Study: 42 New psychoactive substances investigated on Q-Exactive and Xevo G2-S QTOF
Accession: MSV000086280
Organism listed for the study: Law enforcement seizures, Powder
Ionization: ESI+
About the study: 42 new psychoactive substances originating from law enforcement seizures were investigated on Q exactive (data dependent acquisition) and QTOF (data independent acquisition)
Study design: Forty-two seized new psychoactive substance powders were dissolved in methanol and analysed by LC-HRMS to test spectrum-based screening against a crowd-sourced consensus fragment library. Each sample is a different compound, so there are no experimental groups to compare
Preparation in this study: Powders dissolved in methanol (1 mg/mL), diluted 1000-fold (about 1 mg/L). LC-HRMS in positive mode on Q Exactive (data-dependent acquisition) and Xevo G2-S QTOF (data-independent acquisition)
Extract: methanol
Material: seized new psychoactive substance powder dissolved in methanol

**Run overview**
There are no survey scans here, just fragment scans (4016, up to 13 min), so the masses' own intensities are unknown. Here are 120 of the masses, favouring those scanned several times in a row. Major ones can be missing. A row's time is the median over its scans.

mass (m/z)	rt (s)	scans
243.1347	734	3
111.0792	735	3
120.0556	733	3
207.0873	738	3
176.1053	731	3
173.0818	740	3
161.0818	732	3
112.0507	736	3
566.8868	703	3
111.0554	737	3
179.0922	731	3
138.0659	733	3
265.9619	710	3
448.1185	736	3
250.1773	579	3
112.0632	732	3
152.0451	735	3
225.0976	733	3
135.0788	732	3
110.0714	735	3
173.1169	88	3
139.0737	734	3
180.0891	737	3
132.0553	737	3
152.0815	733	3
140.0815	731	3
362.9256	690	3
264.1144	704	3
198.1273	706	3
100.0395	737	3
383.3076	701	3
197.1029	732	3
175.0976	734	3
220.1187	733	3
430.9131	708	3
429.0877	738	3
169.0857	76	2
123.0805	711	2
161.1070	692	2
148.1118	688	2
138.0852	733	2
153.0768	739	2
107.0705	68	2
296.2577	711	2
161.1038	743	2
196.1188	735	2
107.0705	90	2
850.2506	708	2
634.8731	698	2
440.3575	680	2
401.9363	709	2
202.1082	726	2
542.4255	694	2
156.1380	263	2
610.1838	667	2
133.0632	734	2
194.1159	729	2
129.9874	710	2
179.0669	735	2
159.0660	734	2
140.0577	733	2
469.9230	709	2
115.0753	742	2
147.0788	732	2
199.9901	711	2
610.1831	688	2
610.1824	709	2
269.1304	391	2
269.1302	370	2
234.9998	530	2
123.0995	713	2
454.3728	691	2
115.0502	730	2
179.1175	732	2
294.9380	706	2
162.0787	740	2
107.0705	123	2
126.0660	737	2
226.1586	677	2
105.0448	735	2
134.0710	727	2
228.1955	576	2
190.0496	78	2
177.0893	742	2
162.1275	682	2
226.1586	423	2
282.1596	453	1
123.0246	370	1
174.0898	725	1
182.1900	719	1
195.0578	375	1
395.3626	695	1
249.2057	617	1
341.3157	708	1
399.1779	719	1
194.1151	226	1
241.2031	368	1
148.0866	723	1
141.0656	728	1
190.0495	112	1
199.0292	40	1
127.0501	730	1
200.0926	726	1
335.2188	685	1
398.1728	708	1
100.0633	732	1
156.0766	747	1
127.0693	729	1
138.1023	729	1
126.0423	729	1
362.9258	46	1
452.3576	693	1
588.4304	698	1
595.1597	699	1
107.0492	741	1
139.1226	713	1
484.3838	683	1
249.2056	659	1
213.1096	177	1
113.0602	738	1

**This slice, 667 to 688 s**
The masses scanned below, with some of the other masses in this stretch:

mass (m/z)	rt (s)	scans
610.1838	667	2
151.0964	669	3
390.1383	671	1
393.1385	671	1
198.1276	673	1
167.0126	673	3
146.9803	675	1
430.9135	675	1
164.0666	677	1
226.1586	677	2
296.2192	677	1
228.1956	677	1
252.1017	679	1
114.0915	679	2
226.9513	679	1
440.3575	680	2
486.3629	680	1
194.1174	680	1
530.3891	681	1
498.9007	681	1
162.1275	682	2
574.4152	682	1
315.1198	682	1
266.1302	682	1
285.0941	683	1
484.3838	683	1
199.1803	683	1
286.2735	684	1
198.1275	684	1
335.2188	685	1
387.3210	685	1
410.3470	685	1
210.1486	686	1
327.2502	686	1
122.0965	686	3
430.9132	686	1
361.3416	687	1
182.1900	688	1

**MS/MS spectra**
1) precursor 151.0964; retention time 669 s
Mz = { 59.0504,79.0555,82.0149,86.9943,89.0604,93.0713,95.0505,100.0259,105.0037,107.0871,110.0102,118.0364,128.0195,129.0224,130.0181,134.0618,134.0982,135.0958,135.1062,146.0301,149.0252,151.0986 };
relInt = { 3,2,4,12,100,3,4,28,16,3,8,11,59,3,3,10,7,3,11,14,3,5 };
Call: Likely Triethylene glycol, OCCOCCOCCO (C6H14O4, [M+H]+).

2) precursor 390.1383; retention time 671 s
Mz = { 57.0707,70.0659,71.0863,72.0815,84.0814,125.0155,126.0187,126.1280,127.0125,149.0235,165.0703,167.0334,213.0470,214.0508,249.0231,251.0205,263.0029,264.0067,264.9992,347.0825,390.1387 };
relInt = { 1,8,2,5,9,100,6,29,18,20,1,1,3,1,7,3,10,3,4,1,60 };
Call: Fragments with one fitting formula: 126.1280 C8H16N+, 84.0814 C5H10N+, 70.0659 C4H8N+.

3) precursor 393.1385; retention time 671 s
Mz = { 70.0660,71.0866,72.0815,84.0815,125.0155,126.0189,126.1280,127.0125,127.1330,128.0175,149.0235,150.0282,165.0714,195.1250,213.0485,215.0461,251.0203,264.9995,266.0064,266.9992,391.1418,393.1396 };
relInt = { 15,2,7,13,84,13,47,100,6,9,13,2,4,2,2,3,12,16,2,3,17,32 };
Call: Candidate ion formulas, none certain: C20H20F3N2O3+ 0.17. Fragments with one fitting formula: 126.1280 C8H16N+, 84.0815 C5H10N+, 72.0815 C4H10N+, 70.0660 C4H8N+.

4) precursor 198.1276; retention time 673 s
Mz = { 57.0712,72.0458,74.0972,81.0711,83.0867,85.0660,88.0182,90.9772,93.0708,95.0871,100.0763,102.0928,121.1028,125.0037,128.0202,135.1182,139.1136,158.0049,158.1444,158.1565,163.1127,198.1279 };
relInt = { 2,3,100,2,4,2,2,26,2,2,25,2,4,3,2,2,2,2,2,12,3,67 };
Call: Candidate ion formulas, none certain: C14H16N+ 0.77. The first would be C14H15N as [M+H]+. Fragments with one fitting formula: 74.0972 C4H12N+.

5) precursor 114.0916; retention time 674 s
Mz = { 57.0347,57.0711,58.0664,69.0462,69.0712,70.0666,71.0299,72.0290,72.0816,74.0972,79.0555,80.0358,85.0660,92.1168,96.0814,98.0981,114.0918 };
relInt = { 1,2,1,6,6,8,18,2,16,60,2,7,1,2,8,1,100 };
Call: C6H12NO+; most likely C6H11NO as [M+H]+. No structure assigned. Confidence 0.97.
Peaks:
  57.0711 C4H9+ loss of C2H3NO
  69.0712 C5H9+ loss of CH3NO
  70.0666 C4H8N+ loss of C2H4O
  72.0816 C4H10N+ loss of C2H2O
  96.0814 C6H10N+ loss of H2O
  114.0918 C6H12NO+ precursor
Chance of each structure for C6H11NO [M+H]+:
  Caprolactam, OC1=NCCCCC1: 0.39
  azepan-4-one, O=C1CCCNCC1: 0.03
  2-Acetylpyrrolidine, CC(=O)C1CCCN1: 0.03
  something else: 0.55

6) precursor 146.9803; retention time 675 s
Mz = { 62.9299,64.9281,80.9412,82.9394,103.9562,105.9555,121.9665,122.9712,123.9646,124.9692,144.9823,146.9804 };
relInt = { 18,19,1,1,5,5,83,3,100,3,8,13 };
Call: Likely inorganic or metal-containing ion. Confidence 0.80.

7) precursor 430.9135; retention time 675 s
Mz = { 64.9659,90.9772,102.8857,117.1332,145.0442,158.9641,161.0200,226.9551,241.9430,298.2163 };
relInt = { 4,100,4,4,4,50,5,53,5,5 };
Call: Likely salt cluster ion. Confidence 0.80.

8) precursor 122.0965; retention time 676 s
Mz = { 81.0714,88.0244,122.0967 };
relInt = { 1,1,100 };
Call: Best ion formula, uncertain: C8H12N+. This scan alone may not settle the call.

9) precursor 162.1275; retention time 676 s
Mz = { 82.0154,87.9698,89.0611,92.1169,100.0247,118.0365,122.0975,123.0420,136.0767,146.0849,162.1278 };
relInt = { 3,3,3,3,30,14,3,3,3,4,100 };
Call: Fragments with one fitting formula: 122.0975 C8H12N+, 89.0611 C4H9O2+.

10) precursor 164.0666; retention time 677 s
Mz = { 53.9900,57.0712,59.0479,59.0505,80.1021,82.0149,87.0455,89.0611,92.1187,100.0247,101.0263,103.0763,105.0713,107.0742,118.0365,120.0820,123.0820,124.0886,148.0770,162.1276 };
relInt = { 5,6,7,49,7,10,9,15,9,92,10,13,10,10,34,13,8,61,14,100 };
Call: Fragments with one fitting formula: 105.0713 C8H9+, 59.0479 C3H7O+.

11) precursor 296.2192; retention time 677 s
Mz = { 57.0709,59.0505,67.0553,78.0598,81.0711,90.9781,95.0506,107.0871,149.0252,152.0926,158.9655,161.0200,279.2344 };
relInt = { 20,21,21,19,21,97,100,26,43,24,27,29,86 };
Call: Fragments with one fitting formula: 107.0871 C8H11+, 95.0506 C6H7O+, 81.0711 C6H9+, 67.0553 C5H7+, 59.0505 C3H7O+, 57.0709 C4H9+.

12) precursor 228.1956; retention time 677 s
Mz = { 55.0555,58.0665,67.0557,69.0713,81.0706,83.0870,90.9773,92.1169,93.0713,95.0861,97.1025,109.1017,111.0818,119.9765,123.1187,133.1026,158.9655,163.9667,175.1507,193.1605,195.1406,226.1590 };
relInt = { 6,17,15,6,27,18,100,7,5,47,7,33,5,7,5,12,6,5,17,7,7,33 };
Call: Ion formula C13H26NO2+; adduct and structure open. Confidence 1.00.
Peaks:
  55.0555 C4H7+
  58.0665 C3H8N+
  67.0557 C5H7+
  69.0713 C5H9+
  81.0706 C6H9+
  83.0870 C6H11+
  93.0713 C7H9+
  95.0861 C7H11+
  97.1025 C7H13+
  109.1017 C8H13+
  111.0818 C7H11O+
  123.1187 C9H15+
  133.1026 C10H13+
  193.1605 C13H21O+ loss of H2O + NH3

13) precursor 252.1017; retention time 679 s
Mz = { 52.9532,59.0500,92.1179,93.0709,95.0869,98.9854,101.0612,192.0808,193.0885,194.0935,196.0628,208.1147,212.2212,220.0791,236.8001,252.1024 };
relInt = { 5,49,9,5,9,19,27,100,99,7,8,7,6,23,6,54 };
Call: [M+H]+ of C16H13NO2; best candidate, uncertain: methyl benzo[b][1]benzazepine-11-carboxylate, COC(=O)N1c2ccccc2C=Cc2ccccc21. Confidence 0.59.
Peaks:
  59.0500 C3H7O+
  93.0709 C7H9+
  192.0808 C14H10N+ loss of C2H4O2
  252.1024 C16H14NO2+ precursor
Chance of each structure for C16H13NO2 [M+H]+:
  methyl benzo[b][1]benzazepine-11-carboxylate, COC(=O)N1c2ccccc2C=Cc2ccccc21: 0.59
  something else: 0.41

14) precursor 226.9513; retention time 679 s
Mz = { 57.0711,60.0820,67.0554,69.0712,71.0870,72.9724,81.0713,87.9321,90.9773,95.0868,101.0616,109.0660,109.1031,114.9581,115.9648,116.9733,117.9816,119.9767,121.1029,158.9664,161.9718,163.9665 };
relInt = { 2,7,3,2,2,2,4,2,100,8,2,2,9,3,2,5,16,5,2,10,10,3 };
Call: Likely salt cluster ion. Confidence 0.80.

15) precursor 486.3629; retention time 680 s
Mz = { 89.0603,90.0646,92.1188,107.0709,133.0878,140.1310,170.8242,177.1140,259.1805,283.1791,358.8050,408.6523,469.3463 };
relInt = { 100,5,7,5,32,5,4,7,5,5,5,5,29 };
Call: C23H52NO9+; most likely C23H48O9 as [M+NH4]+. No structure assigned. Confidence 0.94. Likely class: Organooxygen compounds.
Peaks:
  89.0603 C4H9O2+
  107.0709 C4H11O3+
  133.0878 C6H13O3+
  177.1140 C8H17O4+
Chance of each structure for C23H48O9 [M+NH4]+:
  CCCCCCCOCCOCCOCCOCCOCCOCCOCCOCCO: 0.53
  CCC(C)CCCOCCOCCOCCOCCOCCOCCOCCOCCO: 0.03
  something else: 0.44

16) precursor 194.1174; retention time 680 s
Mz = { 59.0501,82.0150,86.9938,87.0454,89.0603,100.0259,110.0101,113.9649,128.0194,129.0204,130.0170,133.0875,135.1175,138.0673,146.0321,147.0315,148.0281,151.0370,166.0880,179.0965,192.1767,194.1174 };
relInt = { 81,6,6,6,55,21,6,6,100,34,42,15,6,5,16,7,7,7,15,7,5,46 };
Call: Best ion formula, uncertain: C11H16NO2+. Some main peaks are unassigned, so the spectrum may be mixed.

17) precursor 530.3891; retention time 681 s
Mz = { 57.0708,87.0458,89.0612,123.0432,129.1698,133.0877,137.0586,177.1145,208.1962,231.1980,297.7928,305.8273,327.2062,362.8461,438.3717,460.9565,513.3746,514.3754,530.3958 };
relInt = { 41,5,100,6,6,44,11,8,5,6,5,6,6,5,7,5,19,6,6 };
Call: [M+NH4]+ of C25H52O10; best candidate, uncertain: CCCCCCCOCCOCCOCCOCCOCCOCCOCCOCCOCCO. Confidence 0.60.
Peaks:
  57.0708 C4H9+
  87.0458 C4H7O2+
  89.0612 C4H9O2+
  123.0432 C7H7O2+
  133.0877 C6H13O3+
  231.1980 C13H27O3+
  530.3958 C25H56NO10+ precursor
Chance of each structure for C25H52O10 [M+NH4]+:
  CCCCCCCOCCOCCOCCOCCOCCOCCOCCOCCOCCO: 0.60
  something else: 0.40

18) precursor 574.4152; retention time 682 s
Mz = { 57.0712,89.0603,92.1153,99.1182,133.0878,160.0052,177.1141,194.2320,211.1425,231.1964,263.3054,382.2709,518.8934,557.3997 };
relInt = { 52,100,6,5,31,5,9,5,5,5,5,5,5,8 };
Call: [M+NH4]+ of C27H56O11; best candidate, uncertain: CCCCCCCOCCOCCOCCOCCOCCOCCOCCOCCOCCOCCO. Confidence 0.62.
Peaks:
  57.0712 C4H9+
  89.0603 C4H9O2+
  99.1182 C7H15+
  133.0878 C6H13O3+
  177.1141 C8H17O4+
  231.1964 C13H27O3+
Chance of each structure for C27H56O11 [M+NH4]+:
  CCCCCCCOCCOCCOCCOCCOCCOCCOCCOCCOCCOCCO: 0.62
  something else: 0.38

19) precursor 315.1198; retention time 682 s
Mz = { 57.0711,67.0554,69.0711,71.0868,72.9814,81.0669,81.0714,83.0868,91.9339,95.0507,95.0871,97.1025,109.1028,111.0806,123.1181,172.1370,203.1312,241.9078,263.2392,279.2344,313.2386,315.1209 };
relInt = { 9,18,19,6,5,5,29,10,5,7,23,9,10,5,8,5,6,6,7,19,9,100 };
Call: Best ion formula, uncertain: C18H19O5+. The call may need more than this one scan. Confidence 0.60.
Peaks:
  57.0711 C4H9+
  67.0554 C5H7+
  69.0711 C5H9+
  71.0868 C5H11+
  81.0714 C6H9+
  83.0868 C6H11+
  95.0507 C6H7O+
  95.0871 C7H11+
  97.1025 C7H13+
  109.1028 C8H13+
  111.0806 C7H11O+
  315.1209 C18H19O5+ precursor

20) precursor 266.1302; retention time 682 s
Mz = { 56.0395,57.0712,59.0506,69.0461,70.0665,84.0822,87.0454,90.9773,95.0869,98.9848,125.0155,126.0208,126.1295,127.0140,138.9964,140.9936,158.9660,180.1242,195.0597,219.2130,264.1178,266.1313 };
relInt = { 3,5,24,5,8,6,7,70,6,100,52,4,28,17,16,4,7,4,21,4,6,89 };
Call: Ion formula C15H21ClNO+; adduct and structure open.

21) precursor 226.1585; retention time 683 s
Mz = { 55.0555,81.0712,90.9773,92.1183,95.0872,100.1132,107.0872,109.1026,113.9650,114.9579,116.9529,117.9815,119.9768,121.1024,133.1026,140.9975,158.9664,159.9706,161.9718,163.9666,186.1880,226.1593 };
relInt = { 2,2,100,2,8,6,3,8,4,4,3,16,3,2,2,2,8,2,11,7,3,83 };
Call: Best ion formula, uncertain: C16H20N+. This ion alone may not settle the call. Some main peaks are unassigned, so the spectrum may be mixed.

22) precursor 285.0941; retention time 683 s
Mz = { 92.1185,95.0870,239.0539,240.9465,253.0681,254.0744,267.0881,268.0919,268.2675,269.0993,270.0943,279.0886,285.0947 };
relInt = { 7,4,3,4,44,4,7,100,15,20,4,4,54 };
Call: Candidate ion formulas, none certain: C17H17O2S+ 0.55; C11H18NaO7+ 0.16. The first would be C17H16O2S as [M+H]+. If C17H17O2S+: peaks explained: 253.0681 C16H13OS+, 95.0870 C7H11+. Neutral losses: CH4O to 253.0681.

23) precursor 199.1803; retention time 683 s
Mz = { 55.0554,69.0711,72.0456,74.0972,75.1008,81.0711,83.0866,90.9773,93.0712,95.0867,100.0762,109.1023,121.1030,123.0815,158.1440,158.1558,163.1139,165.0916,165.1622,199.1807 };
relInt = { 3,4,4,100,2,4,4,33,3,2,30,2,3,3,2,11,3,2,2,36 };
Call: C11H23N2O+; most likely C11H22N2O as [M+H]+. No structure assigned. Confidence 0.92.
Peaks:
  74.0972 C4H12N+
  100.0762 C5H10NO+ loss of C6H13N
  158.1558 C9H20NO+ loss of C2H3N
  199.1807 C11H23N2O+ precursor
Chance of each structure for C11H22N2O [M+H]+:
  3-cyclohexyl-1,1-diethylurea, CCN(CC)C(=O)NC1CCCCC1: 0.20
  something else: 0.80

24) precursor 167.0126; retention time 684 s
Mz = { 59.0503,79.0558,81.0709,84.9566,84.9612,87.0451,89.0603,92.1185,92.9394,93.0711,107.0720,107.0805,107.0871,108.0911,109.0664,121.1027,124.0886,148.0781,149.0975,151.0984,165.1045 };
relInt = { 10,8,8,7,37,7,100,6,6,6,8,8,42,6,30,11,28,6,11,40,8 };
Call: Probably not a sample metabolite as such: calcium adduct ion, CaC5H7N2O2+. This scan alone may not settle the call. Confidence 0.87.

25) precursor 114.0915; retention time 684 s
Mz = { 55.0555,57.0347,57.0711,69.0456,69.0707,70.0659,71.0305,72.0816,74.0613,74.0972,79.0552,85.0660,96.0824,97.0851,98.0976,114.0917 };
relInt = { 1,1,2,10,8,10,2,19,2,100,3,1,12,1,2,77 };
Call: Ion formula C6H12NO+; adduct and structure open. Confidence 1.00.
Peaks:
  69.0707 C5H9+ loss of CH3NO
  70.0659 C4H8N+ loss of C2H4O
  72.0816 C4H10N+ loss of C2H2O
  96.0824 C6H10N+ loss of H2O
  114.0917 C6H12NO+ precursor

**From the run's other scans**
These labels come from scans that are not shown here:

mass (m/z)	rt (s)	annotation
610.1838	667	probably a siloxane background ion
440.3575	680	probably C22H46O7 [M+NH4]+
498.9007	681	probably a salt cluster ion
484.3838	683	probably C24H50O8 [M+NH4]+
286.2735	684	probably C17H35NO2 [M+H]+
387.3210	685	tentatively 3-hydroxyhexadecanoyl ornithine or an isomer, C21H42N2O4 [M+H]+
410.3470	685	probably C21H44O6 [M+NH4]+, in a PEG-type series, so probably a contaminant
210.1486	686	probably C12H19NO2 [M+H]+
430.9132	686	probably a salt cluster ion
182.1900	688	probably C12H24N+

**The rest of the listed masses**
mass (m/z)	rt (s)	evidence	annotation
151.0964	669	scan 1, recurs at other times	likely Triethylene glycol, C6H14O4 [M+H]+, usually a lab contaminant (perhaps background, or a peak's tail)
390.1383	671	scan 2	unknown
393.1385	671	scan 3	unknown
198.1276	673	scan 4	unknown
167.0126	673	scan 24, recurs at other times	probably a calcium adduct ion (perhaps background, or a peak's tail)
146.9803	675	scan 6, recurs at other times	probably an inorganic or metal-containing ion (perhaps background, or a peak's tail)
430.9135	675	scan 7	probably a salt cluster ion
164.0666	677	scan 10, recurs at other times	unknown (perhaps background, or a peak's tail)
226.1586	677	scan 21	tentatively C16H20N+ (the spectrum may be mixed)
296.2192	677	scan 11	unknown
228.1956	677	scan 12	C13H26NO2+
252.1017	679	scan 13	tentatively methyl benzo[b][1]benzazepine-11-carboxylate, C16H13NO2 [M+H]+
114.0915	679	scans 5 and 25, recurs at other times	probably C6H11NO [M+H]+ (perhaps background, or a peak's tail)
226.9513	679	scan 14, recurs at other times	probably a salt cluster ion (perhaps background, or a peak's tail)
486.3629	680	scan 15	probably C23H48O9 [M+NH4]+
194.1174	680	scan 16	tentatively C11H16NO2+ (the spectrum may be mixed)
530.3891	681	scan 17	tentatively CCCCCCCOCCOCCOCCOCCOCCOCCOCCOCCOCCO, C25H52O10 [M+NH4]+, usually a lab contaminant
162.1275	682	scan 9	unknown
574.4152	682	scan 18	tentatively CCCCCCCOCCOCCOCCOCCOCCOCCOCCOCCOCCOCCO, C27H56O11 [M+NH4]+, usually a lab contaminant
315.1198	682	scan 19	tentatively C18H19O5+
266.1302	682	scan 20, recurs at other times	probably C15H21ClNO+ (perhaps background, or a peak's tail)
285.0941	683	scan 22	unknown
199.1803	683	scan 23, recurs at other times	probably C11H22N2O [M+H]+ (perhaps background, or a peak's tail)
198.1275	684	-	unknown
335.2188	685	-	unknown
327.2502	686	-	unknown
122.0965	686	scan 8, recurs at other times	tentatively C8H12N+ (perhaps background, or a peak's tail)
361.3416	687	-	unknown